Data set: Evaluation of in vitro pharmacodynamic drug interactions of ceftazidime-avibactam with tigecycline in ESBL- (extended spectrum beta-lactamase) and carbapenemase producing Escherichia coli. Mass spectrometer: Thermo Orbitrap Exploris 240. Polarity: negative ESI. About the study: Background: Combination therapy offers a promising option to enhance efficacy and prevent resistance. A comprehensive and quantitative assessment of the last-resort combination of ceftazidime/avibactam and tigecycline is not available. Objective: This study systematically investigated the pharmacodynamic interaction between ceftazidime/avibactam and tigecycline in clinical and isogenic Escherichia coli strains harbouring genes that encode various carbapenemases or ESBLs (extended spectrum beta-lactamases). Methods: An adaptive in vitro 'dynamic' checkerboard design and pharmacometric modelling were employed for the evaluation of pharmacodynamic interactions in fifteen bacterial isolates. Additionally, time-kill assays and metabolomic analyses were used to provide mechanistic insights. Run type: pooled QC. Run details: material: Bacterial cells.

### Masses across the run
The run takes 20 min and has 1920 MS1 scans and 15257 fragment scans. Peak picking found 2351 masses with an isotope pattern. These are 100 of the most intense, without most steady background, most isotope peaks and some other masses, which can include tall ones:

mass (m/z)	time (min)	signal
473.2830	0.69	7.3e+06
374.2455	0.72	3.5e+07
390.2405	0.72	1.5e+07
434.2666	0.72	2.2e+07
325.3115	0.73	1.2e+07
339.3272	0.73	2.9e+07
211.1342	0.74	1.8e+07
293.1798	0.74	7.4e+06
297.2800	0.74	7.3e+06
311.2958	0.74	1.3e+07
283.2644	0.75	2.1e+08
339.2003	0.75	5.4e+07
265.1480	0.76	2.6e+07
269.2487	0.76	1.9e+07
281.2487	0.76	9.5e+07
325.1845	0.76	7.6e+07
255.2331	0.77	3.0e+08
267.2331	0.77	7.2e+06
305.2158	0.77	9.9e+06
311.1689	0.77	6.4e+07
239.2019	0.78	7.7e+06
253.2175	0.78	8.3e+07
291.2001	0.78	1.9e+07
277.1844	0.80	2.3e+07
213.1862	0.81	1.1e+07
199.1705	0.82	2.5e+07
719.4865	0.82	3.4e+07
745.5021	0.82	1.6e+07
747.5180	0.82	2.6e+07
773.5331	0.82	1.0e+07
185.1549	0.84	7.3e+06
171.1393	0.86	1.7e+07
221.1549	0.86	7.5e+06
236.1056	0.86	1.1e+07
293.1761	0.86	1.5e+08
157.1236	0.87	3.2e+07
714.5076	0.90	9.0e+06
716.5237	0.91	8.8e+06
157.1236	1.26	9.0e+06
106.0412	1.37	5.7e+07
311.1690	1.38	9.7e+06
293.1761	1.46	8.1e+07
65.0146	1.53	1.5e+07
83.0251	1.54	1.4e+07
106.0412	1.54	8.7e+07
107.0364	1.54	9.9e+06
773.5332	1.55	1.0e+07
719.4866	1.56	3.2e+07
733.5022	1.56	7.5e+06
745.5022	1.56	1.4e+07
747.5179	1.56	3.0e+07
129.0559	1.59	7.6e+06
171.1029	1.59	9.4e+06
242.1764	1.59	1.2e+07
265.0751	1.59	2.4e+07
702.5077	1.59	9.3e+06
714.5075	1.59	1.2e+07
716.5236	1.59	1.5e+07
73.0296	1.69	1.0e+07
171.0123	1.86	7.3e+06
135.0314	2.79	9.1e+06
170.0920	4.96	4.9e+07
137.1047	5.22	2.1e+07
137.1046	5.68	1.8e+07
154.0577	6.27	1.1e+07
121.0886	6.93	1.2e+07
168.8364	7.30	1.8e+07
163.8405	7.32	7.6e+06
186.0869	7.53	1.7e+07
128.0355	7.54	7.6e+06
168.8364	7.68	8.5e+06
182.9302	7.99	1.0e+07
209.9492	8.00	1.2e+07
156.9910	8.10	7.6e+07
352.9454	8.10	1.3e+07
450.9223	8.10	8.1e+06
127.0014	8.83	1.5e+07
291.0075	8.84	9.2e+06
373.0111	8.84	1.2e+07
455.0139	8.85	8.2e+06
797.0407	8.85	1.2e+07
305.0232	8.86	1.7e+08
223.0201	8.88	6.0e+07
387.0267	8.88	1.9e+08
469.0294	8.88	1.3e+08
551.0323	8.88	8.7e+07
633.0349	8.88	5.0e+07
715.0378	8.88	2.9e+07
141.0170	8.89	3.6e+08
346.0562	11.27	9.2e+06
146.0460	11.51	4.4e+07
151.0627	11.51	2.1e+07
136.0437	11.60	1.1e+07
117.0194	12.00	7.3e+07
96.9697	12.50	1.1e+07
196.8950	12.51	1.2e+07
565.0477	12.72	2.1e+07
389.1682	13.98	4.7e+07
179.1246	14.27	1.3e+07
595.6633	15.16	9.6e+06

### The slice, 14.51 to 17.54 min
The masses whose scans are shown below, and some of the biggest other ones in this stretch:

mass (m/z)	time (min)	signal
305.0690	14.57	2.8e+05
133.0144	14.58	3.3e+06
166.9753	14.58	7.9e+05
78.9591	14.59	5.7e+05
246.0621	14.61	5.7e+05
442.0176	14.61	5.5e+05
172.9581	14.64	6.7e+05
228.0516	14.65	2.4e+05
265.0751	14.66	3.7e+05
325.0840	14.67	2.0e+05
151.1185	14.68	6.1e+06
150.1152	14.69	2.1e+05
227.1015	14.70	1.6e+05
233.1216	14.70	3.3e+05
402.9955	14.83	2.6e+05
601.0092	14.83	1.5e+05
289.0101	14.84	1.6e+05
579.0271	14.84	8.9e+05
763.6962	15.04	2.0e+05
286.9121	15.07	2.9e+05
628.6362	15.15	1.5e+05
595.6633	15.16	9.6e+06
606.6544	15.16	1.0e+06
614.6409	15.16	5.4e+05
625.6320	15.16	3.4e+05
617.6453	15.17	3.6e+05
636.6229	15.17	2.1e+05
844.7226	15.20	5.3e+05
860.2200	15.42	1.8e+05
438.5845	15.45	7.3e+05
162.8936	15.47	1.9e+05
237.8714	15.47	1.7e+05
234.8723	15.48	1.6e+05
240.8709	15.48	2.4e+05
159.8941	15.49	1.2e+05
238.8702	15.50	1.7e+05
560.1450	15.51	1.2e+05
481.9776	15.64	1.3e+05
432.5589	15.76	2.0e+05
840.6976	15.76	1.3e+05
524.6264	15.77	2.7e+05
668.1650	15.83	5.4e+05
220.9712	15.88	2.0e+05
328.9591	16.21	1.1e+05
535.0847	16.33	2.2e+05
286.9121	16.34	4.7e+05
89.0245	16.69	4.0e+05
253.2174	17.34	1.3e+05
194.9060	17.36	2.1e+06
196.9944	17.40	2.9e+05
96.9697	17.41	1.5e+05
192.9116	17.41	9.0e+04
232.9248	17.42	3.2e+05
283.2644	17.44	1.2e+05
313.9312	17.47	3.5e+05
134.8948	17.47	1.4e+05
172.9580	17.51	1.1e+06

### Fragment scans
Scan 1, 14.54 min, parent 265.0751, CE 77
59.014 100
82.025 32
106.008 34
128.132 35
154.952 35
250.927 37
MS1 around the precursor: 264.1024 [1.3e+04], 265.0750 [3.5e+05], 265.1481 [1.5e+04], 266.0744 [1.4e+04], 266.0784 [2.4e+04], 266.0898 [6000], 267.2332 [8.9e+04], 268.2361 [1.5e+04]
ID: The ion is C10H17O6S-. A better scan would help confirm this.

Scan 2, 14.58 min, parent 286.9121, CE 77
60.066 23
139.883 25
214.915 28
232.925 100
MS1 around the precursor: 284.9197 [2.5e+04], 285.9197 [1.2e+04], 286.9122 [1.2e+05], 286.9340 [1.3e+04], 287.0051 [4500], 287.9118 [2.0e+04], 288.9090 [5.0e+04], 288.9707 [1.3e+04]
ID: Reads as inorganic or metal-containing ion.

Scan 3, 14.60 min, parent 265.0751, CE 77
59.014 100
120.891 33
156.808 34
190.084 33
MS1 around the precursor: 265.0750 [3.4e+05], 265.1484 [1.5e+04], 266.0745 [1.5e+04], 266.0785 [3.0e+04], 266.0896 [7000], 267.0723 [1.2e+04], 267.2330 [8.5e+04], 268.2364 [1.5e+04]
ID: Tentative composition C10H17O6S-. A better scan would help confirm this.
Peaks:
  59.014 C2H3O2-

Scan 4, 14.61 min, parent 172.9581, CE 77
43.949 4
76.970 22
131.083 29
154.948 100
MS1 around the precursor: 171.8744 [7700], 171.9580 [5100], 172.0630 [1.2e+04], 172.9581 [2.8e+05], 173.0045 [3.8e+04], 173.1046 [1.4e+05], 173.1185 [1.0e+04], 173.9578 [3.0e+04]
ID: The ion is C2H5O5S2-. A better scan would help confirm this.
Peaks:
  76.970 CHO2S- (CH4O3S lost)
  154.948 C2H3O4S2- (H2O lost)

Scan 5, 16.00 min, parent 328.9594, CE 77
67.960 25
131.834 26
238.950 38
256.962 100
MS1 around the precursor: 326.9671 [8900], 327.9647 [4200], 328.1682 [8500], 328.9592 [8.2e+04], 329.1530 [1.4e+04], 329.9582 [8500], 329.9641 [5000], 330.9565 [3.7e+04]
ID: Reads as inorganic or metal-containing ion.

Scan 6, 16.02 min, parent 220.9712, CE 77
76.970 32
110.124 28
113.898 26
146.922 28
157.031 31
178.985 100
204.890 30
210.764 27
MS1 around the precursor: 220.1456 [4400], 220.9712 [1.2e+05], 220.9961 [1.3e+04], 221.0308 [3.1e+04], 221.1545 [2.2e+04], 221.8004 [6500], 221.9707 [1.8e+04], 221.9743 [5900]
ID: Reads as inorganic or metal-containing ion.

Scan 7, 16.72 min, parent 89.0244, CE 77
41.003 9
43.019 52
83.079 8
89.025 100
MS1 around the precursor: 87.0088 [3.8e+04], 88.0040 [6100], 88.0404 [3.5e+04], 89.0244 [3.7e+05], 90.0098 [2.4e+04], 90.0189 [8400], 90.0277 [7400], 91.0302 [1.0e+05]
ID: The ion is C3H5O3-.
Peaks:
  41.003 C2HO- (CH4O2 lost)
  43.019 C2H3O- (CH2O2 lost)
  89.025 C3H5O3- (precursor)

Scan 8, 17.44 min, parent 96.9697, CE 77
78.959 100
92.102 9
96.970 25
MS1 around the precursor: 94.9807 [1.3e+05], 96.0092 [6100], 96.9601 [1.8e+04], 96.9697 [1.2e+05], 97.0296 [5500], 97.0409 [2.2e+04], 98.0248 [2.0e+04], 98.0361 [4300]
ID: Tentative composition CH2ClO3-. A better scan would help confirm this.
Chance of each structure for CH3ClO3 [M-H]-:
  chloromethanetriol, OC(O)(O)Cl (23%)
  something else (77%)
Peaks:
  78.959 CClO2- (H2O lost)
  96.970 CH2ClO3- (precursor)

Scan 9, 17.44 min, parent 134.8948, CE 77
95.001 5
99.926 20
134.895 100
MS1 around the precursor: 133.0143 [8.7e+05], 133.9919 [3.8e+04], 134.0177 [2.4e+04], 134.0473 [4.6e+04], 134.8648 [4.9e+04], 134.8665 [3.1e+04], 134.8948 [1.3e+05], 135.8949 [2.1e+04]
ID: Reads as inorganic or metal-containing ion. A better scan would help confirm this.

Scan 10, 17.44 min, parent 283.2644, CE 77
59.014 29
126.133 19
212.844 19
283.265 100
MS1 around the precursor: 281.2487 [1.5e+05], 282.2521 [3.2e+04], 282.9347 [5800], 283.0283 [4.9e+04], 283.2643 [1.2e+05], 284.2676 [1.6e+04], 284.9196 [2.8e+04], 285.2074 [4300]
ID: C18H35O2-; most likely C18H36O2 as [M-H]-. No structure assigned.

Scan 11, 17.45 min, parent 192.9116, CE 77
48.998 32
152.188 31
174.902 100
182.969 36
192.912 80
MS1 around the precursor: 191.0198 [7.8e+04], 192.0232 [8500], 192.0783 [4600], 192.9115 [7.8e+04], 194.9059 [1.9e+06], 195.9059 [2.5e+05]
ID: Reads as inorganic or metal-containing ion. A better scan would help confirm this.

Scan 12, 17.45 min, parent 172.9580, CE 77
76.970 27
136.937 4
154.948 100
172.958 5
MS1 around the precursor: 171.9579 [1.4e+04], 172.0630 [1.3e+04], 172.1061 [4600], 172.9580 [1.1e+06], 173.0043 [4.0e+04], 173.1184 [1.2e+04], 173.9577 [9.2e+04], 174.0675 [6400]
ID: Tentative composition C2H5O5S2-. This ion alone may not settle the call.
Peaks:
  76.970 CHO2S- (CH4O3S lost)
  136.937 C2HO3S2- (2 H2O lost)
  154.948 C2H3O4S2- (H2O lost)
  172.958 C2H5O5S2- (precursor)

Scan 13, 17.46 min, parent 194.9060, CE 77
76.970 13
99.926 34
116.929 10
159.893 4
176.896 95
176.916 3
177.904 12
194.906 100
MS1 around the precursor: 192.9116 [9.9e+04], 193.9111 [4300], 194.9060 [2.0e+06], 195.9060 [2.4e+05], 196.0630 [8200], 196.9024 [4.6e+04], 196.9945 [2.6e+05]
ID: Reads as inorganic or metal-containing ion.

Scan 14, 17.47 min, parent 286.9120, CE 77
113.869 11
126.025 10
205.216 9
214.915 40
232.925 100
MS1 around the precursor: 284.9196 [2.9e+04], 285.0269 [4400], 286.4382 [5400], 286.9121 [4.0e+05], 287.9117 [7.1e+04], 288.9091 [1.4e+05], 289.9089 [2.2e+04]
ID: Reads as inorganic or metal-containing ion.

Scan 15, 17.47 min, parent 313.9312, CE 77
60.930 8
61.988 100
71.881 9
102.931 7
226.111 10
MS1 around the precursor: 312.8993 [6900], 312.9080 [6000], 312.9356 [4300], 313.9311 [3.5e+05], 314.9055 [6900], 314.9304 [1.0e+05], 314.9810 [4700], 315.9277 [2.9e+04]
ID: Reads as inorganic or metal-containing ion. A better scan would help confirm this.

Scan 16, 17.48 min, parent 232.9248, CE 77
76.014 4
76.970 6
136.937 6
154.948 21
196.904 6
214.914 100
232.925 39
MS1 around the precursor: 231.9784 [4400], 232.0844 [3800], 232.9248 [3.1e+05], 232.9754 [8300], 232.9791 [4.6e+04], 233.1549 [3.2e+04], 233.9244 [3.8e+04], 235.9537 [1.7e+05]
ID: Reads as inorganic or metal-containing ion.

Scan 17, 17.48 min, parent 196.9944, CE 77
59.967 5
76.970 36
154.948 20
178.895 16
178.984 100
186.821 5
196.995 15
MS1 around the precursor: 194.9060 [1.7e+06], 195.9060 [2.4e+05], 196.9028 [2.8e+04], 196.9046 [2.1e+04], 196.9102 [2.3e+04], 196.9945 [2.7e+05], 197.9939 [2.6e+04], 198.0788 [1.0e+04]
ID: Reads as inorganic or metal-containing ion.

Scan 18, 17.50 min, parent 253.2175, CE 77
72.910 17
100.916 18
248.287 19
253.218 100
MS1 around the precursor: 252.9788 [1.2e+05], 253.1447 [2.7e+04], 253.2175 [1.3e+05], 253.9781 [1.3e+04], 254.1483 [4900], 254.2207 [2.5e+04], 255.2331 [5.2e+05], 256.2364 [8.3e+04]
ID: The ion is C16H29O2-. The spectrum may be mixed.

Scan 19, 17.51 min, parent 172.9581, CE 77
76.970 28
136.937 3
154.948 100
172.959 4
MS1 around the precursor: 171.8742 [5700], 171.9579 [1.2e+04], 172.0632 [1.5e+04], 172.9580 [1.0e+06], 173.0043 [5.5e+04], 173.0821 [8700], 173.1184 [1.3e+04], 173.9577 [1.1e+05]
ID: Tentative composition C2H5O5S2-. This ion alone may not settle the call.
Peaks:
  76.970 CHO2S- (CH4O3S lost)
  154.948 C2H3O4S2- (H2O lost)
  172.959 C2H5O5S2- (precursor)

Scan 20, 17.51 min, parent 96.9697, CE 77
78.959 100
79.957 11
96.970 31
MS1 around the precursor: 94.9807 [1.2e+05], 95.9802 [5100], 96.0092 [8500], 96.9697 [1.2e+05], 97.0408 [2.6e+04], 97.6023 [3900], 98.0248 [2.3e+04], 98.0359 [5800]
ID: Tentative composition CH2ClO3-. A better scan would help confirm this.
Chance of each structure for CH3ClO3 [M-H]-:
  chloromethanetriol, OC(O)(O)Cl (30%)
  something else (70%)
Peaks:
  78.959 CClO2- (H2O lost)
  96.970 CH2ClO3- (precursor)

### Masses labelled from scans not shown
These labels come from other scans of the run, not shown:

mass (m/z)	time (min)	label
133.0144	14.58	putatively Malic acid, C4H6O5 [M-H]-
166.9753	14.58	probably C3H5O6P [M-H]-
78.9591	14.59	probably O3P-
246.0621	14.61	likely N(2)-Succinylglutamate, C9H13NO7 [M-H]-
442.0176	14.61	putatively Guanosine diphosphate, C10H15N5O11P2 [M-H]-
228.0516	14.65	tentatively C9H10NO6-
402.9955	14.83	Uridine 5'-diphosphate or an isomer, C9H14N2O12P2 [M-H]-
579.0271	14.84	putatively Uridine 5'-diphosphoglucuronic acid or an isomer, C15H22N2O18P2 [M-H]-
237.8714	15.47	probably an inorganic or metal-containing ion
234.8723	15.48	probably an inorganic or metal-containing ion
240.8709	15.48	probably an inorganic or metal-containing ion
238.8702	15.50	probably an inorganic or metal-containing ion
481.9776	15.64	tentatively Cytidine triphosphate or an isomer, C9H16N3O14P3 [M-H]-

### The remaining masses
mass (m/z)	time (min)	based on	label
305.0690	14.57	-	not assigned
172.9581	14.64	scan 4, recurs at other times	probably C2H5O5S2- (perhaps background, or a peak's tail)
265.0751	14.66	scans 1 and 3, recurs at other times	probably C10H17O6S- (perhaps background, or a peak's tail)
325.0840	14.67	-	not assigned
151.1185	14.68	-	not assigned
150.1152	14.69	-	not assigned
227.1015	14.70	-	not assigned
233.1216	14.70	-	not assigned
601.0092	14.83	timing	probably [M+Na-2H]- of the molecule that gives 579.0271 (putatively Uridine 5'-diphosphoglucuronic acid or an isomer)
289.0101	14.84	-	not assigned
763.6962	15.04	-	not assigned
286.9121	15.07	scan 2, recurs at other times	probably an inorganic or metal-containing ion (perhaps background, or a peak's tail)
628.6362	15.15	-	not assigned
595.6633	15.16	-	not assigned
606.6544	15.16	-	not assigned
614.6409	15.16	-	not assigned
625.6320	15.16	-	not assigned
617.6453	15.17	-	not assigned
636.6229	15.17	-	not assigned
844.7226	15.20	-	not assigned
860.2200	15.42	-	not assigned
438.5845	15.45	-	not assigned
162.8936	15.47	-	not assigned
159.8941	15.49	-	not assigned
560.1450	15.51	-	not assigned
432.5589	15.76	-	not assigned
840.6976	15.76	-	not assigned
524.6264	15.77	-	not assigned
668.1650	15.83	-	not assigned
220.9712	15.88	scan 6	probably an inorganic or metal-containing ion
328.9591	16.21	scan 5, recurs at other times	probably an inorganic or metal-containing ion (perhaps background, or a peak's tail)
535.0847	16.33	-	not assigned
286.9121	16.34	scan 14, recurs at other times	probably an inorganic or metal-containing ion (perhaps background, or a peak's tail)
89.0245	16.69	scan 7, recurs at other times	C3H5O3- (perhaps background, or a peak's tail)
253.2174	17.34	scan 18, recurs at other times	probably C16H29O2- (the spectrum may be mixed) (perhaps background, or a peak's tail)
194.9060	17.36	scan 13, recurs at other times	probably an inorganic or metal-containing ion (perhaps background, or a peak's tail)
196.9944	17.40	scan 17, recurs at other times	probably an inorganic or metal-containing ion (perhaps background, or a peak's tail)
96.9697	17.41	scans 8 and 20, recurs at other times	tentatively CH2ClO3- (perhaps background, or a peak's tail)
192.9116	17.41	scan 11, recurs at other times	probably an inorganic or metal-containing ion (perhaps background, or a peak's tail)
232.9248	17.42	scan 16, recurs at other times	probably an inorganic or metal-containing ion (perhaps background, or a peak's tail)
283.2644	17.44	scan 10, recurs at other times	probably C18H36O2 [M-H]- (perhaps background, or a peak's tail)
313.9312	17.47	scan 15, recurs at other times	probably an inorganic or metal-containing ion (perhaps background, or a peak's tail)
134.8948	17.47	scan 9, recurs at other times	probably an inorganic or metal-containing ion (perhaps background, or a peak's tail)
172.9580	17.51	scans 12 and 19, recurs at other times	tentatively C2H5O5S2- (perhaps background, or a peak's tail)

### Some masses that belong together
- At 14.84 min, 2 masses probably come from one molecule, putatively Uridine 5'-diphosphoglucuronic acid or an isomer (C15H22N2O18P2): 579.0271 [M-H]- and 601.0092 [M+Na-2H]-.